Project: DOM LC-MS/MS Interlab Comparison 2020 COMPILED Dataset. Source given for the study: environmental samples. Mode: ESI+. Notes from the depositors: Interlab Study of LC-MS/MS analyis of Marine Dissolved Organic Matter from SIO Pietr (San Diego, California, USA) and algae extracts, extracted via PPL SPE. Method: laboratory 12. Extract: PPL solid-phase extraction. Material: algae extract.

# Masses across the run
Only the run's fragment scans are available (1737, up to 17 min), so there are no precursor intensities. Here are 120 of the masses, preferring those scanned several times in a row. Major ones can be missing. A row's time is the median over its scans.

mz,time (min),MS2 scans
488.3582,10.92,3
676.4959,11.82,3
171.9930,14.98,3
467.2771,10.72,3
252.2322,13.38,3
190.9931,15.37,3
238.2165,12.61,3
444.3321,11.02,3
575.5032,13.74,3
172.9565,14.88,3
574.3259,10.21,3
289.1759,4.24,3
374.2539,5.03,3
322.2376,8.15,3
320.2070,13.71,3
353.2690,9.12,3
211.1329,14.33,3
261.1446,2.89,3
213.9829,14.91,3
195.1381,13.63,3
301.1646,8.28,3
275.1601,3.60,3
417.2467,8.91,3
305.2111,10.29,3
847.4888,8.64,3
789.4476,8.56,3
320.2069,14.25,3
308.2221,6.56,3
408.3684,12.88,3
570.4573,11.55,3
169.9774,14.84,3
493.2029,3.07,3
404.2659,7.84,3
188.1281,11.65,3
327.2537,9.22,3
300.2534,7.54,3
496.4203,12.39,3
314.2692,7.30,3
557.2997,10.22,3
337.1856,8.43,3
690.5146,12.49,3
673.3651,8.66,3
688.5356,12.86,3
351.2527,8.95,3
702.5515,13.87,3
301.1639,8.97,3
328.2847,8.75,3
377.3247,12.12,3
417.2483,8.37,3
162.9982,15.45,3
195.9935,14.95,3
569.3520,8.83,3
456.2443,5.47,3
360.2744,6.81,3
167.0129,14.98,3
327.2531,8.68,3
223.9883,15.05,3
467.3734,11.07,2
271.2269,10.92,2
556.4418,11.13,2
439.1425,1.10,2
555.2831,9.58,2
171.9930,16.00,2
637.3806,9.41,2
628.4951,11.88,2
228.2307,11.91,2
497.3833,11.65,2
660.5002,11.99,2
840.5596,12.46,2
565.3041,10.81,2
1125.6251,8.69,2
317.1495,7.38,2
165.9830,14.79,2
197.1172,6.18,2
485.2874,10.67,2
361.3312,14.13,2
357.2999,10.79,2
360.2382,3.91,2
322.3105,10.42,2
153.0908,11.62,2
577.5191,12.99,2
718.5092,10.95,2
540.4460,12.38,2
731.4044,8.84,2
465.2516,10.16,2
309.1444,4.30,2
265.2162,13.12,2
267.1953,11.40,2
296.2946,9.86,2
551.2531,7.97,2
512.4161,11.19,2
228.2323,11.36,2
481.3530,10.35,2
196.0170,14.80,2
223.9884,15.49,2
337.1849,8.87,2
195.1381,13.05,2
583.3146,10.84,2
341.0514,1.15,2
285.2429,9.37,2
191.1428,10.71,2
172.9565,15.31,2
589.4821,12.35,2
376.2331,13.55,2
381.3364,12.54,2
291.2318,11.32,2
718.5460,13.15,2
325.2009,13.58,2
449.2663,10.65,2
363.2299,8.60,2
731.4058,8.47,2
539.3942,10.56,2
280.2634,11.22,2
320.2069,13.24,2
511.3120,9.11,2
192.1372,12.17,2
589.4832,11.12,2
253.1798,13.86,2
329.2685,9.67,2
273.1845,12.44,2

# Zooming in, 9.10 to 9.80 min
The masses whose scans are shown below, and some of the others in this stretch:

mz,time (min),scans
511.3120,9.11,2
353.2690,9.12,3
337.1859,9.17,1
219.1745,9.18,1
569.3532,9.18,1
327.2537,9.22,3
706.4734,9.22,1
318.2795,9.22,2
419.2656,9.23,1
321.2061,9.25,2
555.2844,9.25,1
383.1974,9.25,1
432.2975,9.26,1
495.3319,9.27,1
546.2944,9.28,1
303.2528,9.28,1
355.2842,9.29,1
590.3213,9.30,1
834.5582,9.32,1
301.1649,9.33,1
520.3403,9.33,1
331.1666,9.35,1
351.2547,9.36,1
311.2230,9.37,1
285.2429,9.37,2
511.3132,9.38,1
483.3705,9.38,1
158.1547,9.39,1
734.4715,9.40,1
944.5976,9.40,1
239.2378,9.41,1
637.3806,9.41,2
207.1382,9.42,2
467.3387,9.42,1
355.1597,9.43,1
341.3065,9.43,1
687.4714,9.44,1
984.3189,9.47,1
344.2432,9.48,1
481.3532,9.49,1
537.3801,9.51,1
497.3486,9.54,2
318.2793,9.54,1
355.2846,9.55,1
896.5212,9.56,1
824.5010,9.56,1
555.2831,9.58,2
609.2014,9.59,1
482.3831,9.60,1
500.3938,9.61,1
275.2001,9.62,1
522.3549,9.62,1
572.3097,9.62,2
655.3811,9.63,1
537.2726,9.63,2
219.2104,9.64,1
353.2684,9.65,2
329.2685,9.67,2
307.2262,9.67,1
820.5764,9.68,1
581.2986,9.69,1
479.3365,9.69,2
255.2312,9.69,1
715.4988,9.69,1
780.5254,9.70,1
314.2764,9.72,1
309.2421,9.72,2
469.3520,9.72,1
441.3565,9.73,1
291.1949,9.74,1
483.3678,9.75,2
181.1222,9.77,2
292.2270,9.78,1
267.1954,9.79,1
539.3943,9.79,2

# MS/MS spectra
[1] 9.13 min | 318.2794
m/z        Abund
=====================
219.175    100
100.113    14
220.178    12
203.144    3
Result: The ion is C21H36NO+.
Peak assignments:
100.113: C6H14N+
219.175: C15H23O+ loss of C6H13N

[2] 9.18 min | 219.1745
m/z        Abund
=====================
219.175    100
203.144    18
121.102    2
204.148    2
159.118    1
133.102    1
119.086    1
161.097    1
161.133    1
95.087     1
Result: The ion is C15H23O+.
Peak assignments:
95.087: C7H11+ loss of C8H12O
119.086: C9H11+ loss of C6H12O
159.118: C12H15+ loss of C3H8O
161.097: C11H13O+ loss of C4H10
161.133: C12H17+ loss of C3H6O
203.144: C14H19O+ loss of CH4
219.175: C15H23O+ precursor

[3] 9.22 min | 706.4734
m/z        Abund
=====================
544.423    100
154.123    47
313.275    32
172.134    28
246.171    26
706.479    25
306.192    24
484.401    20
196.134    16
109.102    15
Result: Likely formula C36H67NO12 ([M+H]+, ion C36H68NO12+).
Peak assignments:
109.102: C8H13+
154.123: C9H16NO+
172.134: C9H18NO2+
196.134: C11H18NO2+
246.171: C12H24NO4+
484.401: C28H54NO5+
544.423: C30H58NO7+ loss of C6H10O5
706.479: C36H68NO12+ precursor

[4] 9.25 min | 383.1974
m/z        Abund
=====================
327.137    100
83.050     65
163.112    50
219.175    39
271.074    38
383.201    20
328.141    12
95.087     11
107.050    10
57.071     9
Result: Losses from the precursor: C4H8 to 327.137. Small ions: 107.050 C7H7O+, 95.087 C7H11+, 83.050 C5H7O+. Formula candidates: C22H27N2O4+ 0.15. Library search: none.

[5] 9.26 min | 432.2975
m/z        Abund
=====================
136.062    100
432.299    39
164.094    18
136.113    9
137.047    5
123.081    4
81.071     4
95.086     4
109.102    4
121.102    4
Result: Likely formula C23H37N5O3 ([M+H]+, ion C23H38N5O3+).
Peak assignments:
81.071: C6H9+
136.062: C5H6N5+
136.113: C9H14N+
137.047: C5H5N4O+
164.094: C7H10N5+
432.299: C23H38N5O3+ precursor
Ranked candidates for C23H37N5O3 [M+H]+:
0.14 O=C(O)CCCCCCCCCCCCCCCCC(=O)Nc1ncnc2nc[nH]c12 (in silico)
0.11 10-(6-aminopurin-9-yl)-8-oxooctadecanoic acid, CCCCCCCCC(CC(=O)CCCCCCC(=O)O)n1cnc2c(N)ncnc21
0.07 9-(6-aminopurin-9-yl)-8-oxooctadecanoic acid, CCCCCCCCCC(C(=O)CCCCCCC(=O)O)n1cnc2c(N)ncnc21
0.68 something else

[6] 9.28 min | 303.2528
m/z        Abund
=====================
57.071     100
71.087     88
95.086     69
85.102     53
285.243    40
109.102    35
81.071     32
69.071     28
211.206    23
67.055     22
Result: Lipid MG 14:0 (C17H34O4, [M+H]+), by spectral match.
Peak assignments:
57.071: C4H9+
67.055: C5H7+
69.071: C5H9+
71.087: C5H11+
81.071: C6H9+
85.102: C6H13+
95.086: C7H11+
109.102: C8H13+
211.206: C14H27O+ loss of C3H8O3
285.243: C17H33O3+ loss of H2O

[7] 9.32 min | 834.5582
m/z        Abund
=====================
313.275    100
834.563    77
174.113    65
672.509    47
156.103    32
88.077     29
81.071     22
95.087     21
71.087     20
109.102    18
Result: Losses from the precursor: C6H10O5 to 672.509. Small ions: 174.113 C8H16NO3+, 109.102 C8H13+, 95.087 C7H11+, 88.077 C4H10NO+, 81.071 C6H9+. No confident formula. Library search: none.

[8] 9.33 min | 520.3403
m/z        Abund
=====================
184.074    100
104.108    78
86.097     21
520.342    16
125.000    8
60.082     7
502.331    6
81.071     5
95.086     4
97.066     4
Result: Level 3: LPC 18:2 | C26H50NO7P | [M+H]+.
Peak assignments:
60.082: C3H10N+
81.071: C6H9+
86.097: C5H12N+
95.086: C7H11+
104.108: C5H14NO+
125.000: C2H6O4P+
184.074: C5H15NO4P+
502.331: C26H49NO6P+ loss of H2O
520.342: C26H51NO7P+ precursor

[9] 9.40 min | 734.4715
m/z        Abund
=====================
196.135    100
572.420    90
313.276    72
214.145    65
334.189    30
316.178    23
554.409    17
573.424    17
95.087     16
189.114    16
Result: Likely formula C37H67NO13 ([M+H]+, ion C37H68NO13+).
Peak assignments:
95.087: C7H11+
189.114: C9H17O4+
196.135: C11H18NO2+
214.145: C11H20NO3+
313.276: C19H37O3+
316.178: C15H26NO6+
334.189: C15H28NO7+
554.409: C31H56NO7+ loss of C6H12O6
572.420: C31H58NO8+ loss of C6H10O5

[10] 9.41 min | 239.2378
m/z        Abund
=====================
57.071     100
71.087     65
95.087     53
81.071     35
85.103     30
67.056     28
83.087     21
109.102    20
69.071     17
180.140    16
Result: Small ions: 109.102 C8H13+. No confident formula. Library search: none.

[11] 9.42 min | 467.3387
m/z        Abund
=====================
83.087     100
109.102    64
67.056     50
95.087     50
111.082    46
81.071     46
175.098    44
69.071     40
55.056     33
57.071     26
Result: Small ions: 111.082 C7H11O+, 109.102 C8H13+, 95.087 C7H11+. No confident formula. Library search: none.

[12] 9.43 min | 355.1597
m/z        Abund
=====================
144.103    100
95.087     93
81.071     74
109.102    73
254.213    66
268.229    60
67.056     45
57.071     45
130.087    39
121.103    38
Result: Small ions: 144.103 C7H14NO2+, 130.087 C6H12NO2+, 109.102 C8H13+. No confident formula. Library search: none.

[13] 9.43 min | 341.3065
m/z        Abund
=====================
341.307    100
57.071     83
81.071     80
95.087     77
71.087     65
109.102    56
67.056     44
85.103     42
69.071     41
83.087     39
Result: Best ion formula, uncertain: C21H41O3+. A better scan would help confirm this.
Peak assignments:
67.056: C5H7+
69.071: C5H9+
71.087: C5H11+
81.071: C6H9+
83.087: C6H11+
85.103: C6H13+
95.087: C7H11+
109.102: C8H13+
341.307: C21H41O3+ precursor

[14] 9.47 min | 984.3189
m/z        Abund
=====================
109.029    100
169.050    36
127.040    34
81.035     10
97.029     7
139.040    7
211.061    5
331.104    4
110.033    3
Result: [M+NH4]+ of C40H54O27; a weak lead is CC(=O)OCC1OC(OC2C(OC(C)=O)C(COC(C)=O)OC(OC3C(OC(C)=O)OC(COC(C)=O)C(OC(C)=O)C3OC(C)=O)C2OC(C)=O)C(OC(C)=O)C(OC(C)=O)C1OC(C)=O or something close to it. Class: Organooxygen compounds.
Peak assignments:
81.035: C5H5O+
97.029: C5H5O2+
109.029: C6H5O2+
127.040: C6H7O3+
139.040: C7H7O3+
169.050: C8H9O4+
211.061: C10H11O5+

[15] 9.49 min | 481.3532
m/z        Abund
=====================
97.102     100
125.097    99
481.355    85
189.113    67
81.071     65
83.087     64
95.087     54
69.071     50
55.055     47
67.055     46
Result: Best ion formula, uncertain: C28H49O6+.
Peak assignments:
55.055: C4H7+
67.055: C5H7+
69.071: C5H9+
81.071: C6H9+
83.087: C6H11+
95.087: C7H11+
97.102: C7H13+
189.113: C9H17O4+
481.355: C28H49O6+ precursor

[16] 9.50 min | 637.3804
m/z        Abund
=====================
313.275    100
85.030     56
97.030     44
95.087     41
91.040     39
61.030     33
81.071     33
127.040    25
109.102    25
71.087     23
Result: Best ion formula, uncertain: C31H57O13+.
Peak assignments:
61.030: C2H5O2+
71.087: C5H11+
81.071: C6H9+
85.030: C4H5O2+
91.040: C3H7O3+
95.087: C7H11+
97.030: C5H5O2+
109.102: C8H13+
127.040: C6H7O3+
313.275: C19H37O3+

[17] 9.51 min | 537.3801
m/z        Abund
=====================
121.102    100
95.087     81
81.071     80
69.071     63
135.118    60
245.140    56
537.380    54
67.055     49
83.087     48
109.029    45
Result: Best ion formula, uncertain: C31H53O7+.
Peak assignments:
67.055: C5H7+
69.071: C5H9+
81.071: C6H9+
83.087: C6H11+
95.087: C7H11+
109.029: C6H5O2+
245.140: C12H21O5+
537.380: C31H53O7+ precursor

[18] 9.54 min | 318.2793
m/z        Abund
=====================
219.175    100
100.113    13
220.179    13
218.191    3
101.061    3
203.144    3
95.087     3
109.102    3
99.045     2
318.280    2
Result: The ion is C21H36NO+.
Peak assignments:
100.113: C6H14N+
219.175: C15H23O+ loss of C6H13N
318.280: C21H36NO+ precursor

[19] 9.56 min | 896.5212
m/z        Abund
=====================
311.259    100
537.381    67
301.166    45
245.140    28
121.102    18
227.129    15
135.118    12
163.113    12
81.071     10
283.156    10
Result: Small ions: 163.113 C11H15O+, 81.071 C6H9+. No confident formula. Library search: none.

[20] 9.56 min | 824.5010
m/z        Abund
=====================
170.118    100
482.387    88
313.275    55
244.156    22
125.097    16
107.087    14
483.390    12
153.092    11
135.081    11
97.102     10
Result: Likely formula C40H73NO16 ([M+H]+, ion C40H74NO16+).
Peak assignments:
97.102: C7H13+
107.087: C8H11+
135.081: C9H11O+
153.092: C9H13O2+
170.118: C9H16NO2+
244.156: C12H22NO4+
313.275: C19H37O3+
482.387: C28H52NO5+

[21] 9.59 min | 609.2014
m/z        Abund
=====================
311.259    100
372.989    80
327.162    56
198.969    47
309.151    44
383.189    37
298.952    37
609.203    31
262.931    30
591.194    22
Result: Losses from the precursor: H2O to 591.194. No confident formula. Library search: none.

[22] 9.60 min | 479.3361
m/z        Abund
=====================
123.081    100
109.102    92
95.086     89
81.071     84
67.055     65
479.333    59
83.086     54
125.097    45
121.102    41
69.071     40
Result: Formula candidates: C28H47O6+ 0.79. Assuming C28H47O6+: assigned ions: 109.102 C8H13+, 95.086 C7H11+, 83.086 C6H11+, 81.071 C6H9+, 69.071 C5H9+, 67.055 C5H7+. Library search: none. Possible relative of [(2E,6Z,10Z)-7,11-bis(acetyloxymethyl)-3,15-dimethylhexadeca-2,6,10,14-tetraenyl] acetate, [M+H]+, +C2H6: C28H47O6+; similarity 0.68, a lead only.

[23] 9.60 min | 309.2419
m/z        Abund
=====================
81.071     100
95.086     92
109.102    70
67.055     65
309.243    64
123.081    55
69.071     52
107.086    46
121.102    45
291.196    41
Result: Tentatively the lipid MG 16:2 (C19H34O4, [M+H-H2O]+).
Peak assignments:
67.055: C5H7+
69.071: C5H9+
81.071: C6H9+
95.086: C7H11+
107.086: C8H11+
109.102: C8H13+
309.243: C19H33O3+ precursor

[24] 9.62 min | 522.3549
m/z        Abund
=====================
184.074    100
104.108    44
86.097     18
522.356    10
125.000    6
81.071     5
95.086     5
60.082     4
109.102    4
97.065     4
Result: Lipid: LPC 18:1 (C26H52NO7P, [M+H]+).
Peak assignments:
60.082: C3H10N+
81.071: C6H9+
86.097: C5H12N+
95.086: C7H11+
104.108: C5H14NO+
125.000: C2H6O4P+
184.074: C5H15NO4P+
522.356: C26H53NO7P+ precursor

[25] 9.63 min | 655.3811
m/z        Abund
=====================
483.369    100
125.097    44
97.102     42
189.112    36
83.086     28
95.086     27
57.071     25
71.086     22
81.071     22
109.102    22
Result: The ion is C31H60O12P+.
Peak assignments:
57.071: C4H9+
71.086: C5H11+
81.071: C6H9+
83.086: C6H11+
95.086: C7H11+
97.102: C7H13+
109.102: C8H13+
189.112: C9H17O4+

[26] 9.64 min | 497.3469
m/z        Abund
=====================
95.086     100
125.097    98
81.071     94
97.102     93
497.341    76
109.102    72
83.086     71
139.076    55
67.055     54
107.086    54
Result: Small ions: 109.102 C8H13+, 107.086 C8H11+, 97.102 C7H13+, 95.086 C7H11+, 83.086 C6H11+, 81.071 C6H9+, 67.055 C5H7+. No confident formula. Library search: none.

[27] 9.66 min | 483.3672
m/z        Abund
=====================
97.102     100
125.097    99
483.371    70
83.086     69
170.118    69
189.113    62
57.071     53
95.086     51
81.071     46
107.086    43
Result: Best ion formula, uncertain: C28H51O6+. This ion alone may not settle the call.
Peak assignments:
57.071: C4H9+
81.071: C6H9+
83.086: C6H11+
95.086: C7H11+
97.102: C7H13+
107.086: C8H11+
189.113: C9H17O4+
483.371: C28H51O6+ precursor

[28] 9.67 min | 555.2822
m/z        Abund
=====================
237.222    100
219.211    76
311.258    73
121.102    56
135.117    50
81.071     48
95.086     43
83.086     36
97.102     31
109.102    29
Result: The ion is C25H47O11S+.
Peak assignments:
81.071: C6H9+
83.086: C6H11+
95.086: C7H11+
97.102: C7H13+
109.102: C8H13+

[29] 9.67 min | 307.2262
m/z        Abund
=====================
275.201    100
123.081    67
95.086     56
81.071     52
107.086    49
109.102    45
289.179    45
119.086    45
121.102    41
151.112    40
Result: The ion is C19H31O3+.
Peak assignments:
81.071: C6H9+
95.086: C7H11+
107.086: C8H11+
109.102: C8H13+ loss of C11H18O3
119.086: C9H11+ loss of C10H20O3
151.112: C10H15O+ loss of C9H16O2
Ranked candidates for C19H30O3 [M+H]+:
0.10 CCC=CCC1C(=O)C=CC1CCCCCCCC(=O)OC
0.90 something else

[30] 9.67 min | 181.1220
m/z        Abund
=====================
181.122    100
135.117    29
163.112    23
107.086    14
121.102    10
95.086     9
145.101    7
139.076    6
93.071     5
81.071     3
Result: Likely Dihydroactinidiolide, CC1(C)CCCC2(C)OC(=O)C=C12 (C11H16O2, [M+H]+).
Peak assignments:
81.071: C6H9+ loss of C5H8O2
93.071: C7H9+ loss of C4H8O2
95.086: C7H11+ loss of C4H6O2
107.086: C8H11+ loss of C3H6O2
139.076: C8H11O2+ loss of C3H6
145.101: C11H13+ loss of 2 H2O
163.112: C11H15O+ loss of H2O
181.122: C11H17O2+ precursor
Ranked candidates for C11H16O2 [M+H]+:
0.84 Dihydroactinidiolide, CC1(C)CCCC2(C)OC(=O)C=C12
0.16 something else

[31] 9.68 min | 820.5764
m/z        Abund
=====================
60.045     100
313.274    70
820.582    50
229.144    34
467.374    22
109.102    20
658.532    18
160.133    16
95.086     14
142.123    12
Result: Small ions: 109.102 C8H13+, 95.086 C7H11+, 60.045 C2H6NO+. No confident formula. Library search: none.

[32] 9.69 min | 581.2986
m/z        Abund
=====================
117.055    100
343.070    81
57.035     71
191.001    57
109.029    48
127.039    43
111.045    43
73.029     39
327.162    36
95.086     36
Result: Best ion formula, uncertain: C27H49O11S+. This ion alone may not settle the call.
Peak assignments:
57.035: C3H5O+
73.029: C3H5O2+
95.086: C7H11+
109.029: C6H5O2+
111.045: C6H7O2+
117.055: C5H9O3+
127.039: C6H7O3+
191.001: C6H7O5S+

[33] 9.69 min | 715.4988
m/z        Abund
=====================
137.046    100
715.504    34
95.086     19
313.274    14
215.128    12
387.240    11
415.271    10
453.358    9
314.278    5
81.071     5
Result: Small ions: 95.086 C7H11+, 81.071 C6H9+. No confident formula. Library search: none.

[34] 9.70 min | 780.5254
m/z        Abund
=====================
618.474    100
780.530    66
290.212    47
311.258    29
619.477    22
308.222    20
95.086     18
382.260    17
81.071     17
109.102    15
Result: Small ions: 109.102 C8H13+, 95.086 C7H11+, 81.071 C6H9+. No confident formula. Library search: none.

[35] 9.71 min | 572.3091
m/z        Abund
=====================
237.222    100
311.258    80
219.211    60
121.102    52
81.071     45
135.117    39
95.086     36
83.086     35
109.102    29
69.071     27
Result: The ion is C25H50NO11S+.
Peak assignments:
69.071: C5H9+
81.071: C6H9+
83.086: C6H11+
95.086: C7H11+
109.102: C8H13+

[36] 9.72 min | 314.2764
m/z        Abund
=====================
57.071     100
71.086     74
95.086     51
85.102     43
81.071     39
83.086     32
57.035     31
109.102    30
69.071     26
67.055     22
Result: Small ions: 109.102 C8H13+, 95.086 C7H11+, 85.102 C6H13+, 83.086 C6H11+, 81.071 C6H9+, 71.086 C5H11+, 69.071 C5H9+, 67.055 C5H7+, 57.071 C4H9+. No confident formula. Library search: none.

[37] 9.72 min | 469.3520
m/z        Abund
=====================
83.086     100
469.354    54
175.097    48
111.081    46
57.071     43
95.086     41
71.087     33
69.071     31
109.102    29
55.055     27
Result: Best ion formula, uncertain: C27H49O6+.
Peak assignments:
55.055: C4H7+
57.071: C4H9+
69.071: C5H9+
71.087: C5H11+
83.086: C6H11+
95.086: C7H11+
109.102: C8H13+
111.081: C7H11O+
175.097: C8H15O4+
469.354: C27H49O6+ precursor

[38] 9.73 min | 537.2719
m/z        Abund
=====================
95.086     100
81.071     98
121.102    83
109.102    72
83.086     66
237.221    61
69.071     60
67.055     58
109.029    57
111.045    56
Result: Small ions: 111.045 C6H7O2+, 109.102 C8H13+, 109.029 C6H5O2+, 95.086 C7H11+, 83.086 C6H11+, 81.071 C6H9+, 69.071 C5H9+, 67.055 C5H7+. No confident formula. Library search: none.

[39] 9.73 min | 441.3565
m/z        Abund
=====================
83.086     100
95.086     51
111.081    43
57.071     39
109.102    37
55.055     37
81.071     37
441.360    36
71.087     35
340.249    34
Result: Small ions: 111.081 C7H11O+, 109.102 C8H13+, 95.086 C7H11+, 83.086 C6H11+, 81.071 C6H9+, 71.087 C5H11+. No confident formula. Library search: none.

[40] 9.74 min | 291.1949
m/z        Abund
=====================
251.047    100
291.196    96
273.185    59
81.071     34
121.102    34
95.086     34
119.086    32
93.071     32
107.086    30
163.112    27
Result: The ion is C18H27O3+.
Peak assignments:
81.071: C6H9+
93.071: C7H9+ loss of C11H18O3
95.086: C7H11+ loss of C11H16O3
107.086: C8H11+ loss of C10H16O3
119.086: C9H11+ loss of C9H16O3
163.112: C11H15O+ loss of C7H12O2
291.196: C18H27O3+ precursor

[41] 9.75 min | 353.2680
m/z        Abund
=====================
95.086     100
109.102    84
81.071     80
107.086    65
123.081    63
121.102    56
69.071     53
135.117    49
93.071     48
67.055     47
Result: Likely formula C21H36O4 ([M+H]+, ion C21H37O4+).
Peak assignments:
67.055: C5H7+
69.071: C5H9+
81.071: C6H9+
93.071: C7H9+
95.086: C7H11+
107.086: C8H11+
109.102: C8H13+

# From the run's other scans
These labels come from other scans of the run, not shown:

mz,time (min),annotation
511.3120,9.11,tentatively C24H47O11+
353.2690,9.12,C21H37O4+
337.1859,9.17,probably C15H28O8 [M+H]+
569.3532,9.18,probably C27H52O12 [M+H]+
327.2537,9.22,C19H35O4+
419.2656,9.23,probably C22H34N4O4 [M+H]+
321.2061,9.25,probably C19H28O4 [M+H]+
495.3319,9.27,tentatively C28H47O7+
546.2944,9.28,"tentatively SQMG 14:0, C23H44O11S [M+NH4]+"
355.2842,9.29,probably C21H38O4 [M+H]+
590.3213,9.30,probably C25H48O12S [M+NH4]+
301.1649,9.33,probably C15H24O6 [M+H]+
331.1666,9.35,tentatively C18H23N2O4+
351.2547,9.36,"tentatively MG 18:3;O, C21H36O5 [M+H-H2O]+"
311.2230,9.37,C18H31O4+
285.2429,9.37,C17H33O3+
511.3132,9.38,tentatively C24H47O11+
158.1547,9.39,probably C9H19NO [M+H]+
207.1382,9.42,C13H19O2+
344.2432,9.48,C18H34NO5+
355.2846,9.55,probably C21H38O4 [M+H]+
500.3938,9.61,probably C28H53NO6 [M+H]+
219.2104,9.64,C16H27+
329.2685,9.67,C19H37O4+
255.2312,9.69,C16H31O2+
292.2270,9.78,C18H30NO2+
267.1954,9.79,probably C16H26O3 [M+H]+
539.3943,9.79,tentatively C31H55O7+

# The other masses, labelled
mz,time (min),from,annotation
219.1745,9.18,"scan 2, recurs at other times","C15H23O+ (perhaps background, or a peak's tail)"
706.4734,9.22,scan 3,probably C36H67NO12 [M+H]+
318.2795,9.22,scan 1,C21H36NO+
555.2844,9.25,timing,probably [M+H-H2O]+ of the molecule that gives 590.3213 (C25H48O12S)
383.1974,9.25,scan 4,unassigned
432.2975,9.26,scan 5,probably C23H37N5O3 [M+H]+
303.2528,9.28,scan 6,"putatively MG 14:0, C17H34O4 [M+H]+"
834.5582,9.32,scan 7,unassigned
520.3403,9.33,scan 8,"LPC 18:2, C26H50NO7P [M+H]+"
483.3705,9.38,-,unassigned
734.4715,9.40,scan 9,probably C37H67NO13 [M+H]+
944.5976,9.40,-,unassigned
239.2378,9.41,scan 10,unassigned
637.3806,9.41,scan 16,tentatively C31H57O13+
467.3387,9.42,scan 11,unassigned
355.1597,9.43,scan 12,unassigned
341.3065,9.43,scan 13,tentatively C21H41O3+
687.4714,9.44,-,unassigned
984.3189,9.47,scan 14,"tentatively CC(=O)OCC1OC(OC2C(OC(C)=O)C(COC(C)=O)OC(OC3C(OC(C)=O)OC(COC(C)=O)C(OC(C)=O)C3OC(C)=O)C2OC(C)=O)C(OC(C)=O)C(OC(C)=O)C1OC(C)=O or an isomer, C40H54O27 [M+NH4]+"
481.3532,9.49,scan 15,tentatively C28H49O6+
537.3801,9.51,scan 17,tentatively C31H53O7+
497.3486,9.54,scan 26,unassigned
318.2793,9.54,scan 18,C21H36NO+
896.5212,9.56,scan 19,unassigned
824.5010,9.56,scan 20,probably C40H73NO16 [M+H]+
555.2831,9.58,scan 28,C25H47O11S+
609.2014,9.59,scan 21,unassigned
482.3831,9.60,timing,probably [M+H-H2O]+ of the molecule that gives 500.3938 (C28H53NO6)
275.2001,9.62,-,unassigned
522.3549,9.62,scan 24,"LPC 18:1, C26H52NO7P [M+H]+"
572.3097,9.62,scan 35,C25H50NO11S+
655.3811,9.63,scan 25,C31H60O12P+
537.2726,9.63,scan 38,unassigned
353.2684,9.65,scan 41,probably C21H36O4 [M+H]+
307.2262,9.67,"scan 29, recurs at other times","C19H31O3+ (perhaps background, or a peak's tail)"
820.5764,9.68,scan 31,unassigned
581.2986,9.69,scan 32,tentatively C27H49O11S+
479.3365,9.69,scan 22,unassigned
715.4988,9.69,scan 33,unassigned
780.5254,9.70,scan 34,unassigned
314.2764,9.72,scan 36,unassigned
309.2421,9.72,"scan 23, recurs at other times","tentatively MG 16:2, C19H34O4 [M+H-H2O]+ (perhaps background, or a peak's tail)"
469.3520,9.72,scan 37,tentatively C27H49O6+
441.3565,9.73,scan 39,unassigned
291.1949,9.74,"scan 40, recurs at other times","C18H27O3+ (perhaps background, or a peak's tail)"
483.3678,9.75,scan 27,tentatively C28H51O6+
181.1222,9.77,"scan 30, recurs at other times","likely Dihydroactinidiolide, C11H16O2 [M+H]+ (perhaps background, or a peak's tail)"

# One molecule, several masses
- At 9.30 min, 2 masses probably come from one molecule, C25H48O12S: 590.3213 [M+NH4]+ and 555.2844 [M+H-H2O]+.
- At 9.61 min, 2 masses probably come from one molecule, C28H53NO6: 500.3938 [M+H]+ and 482.3831 [M+H-H2O]+.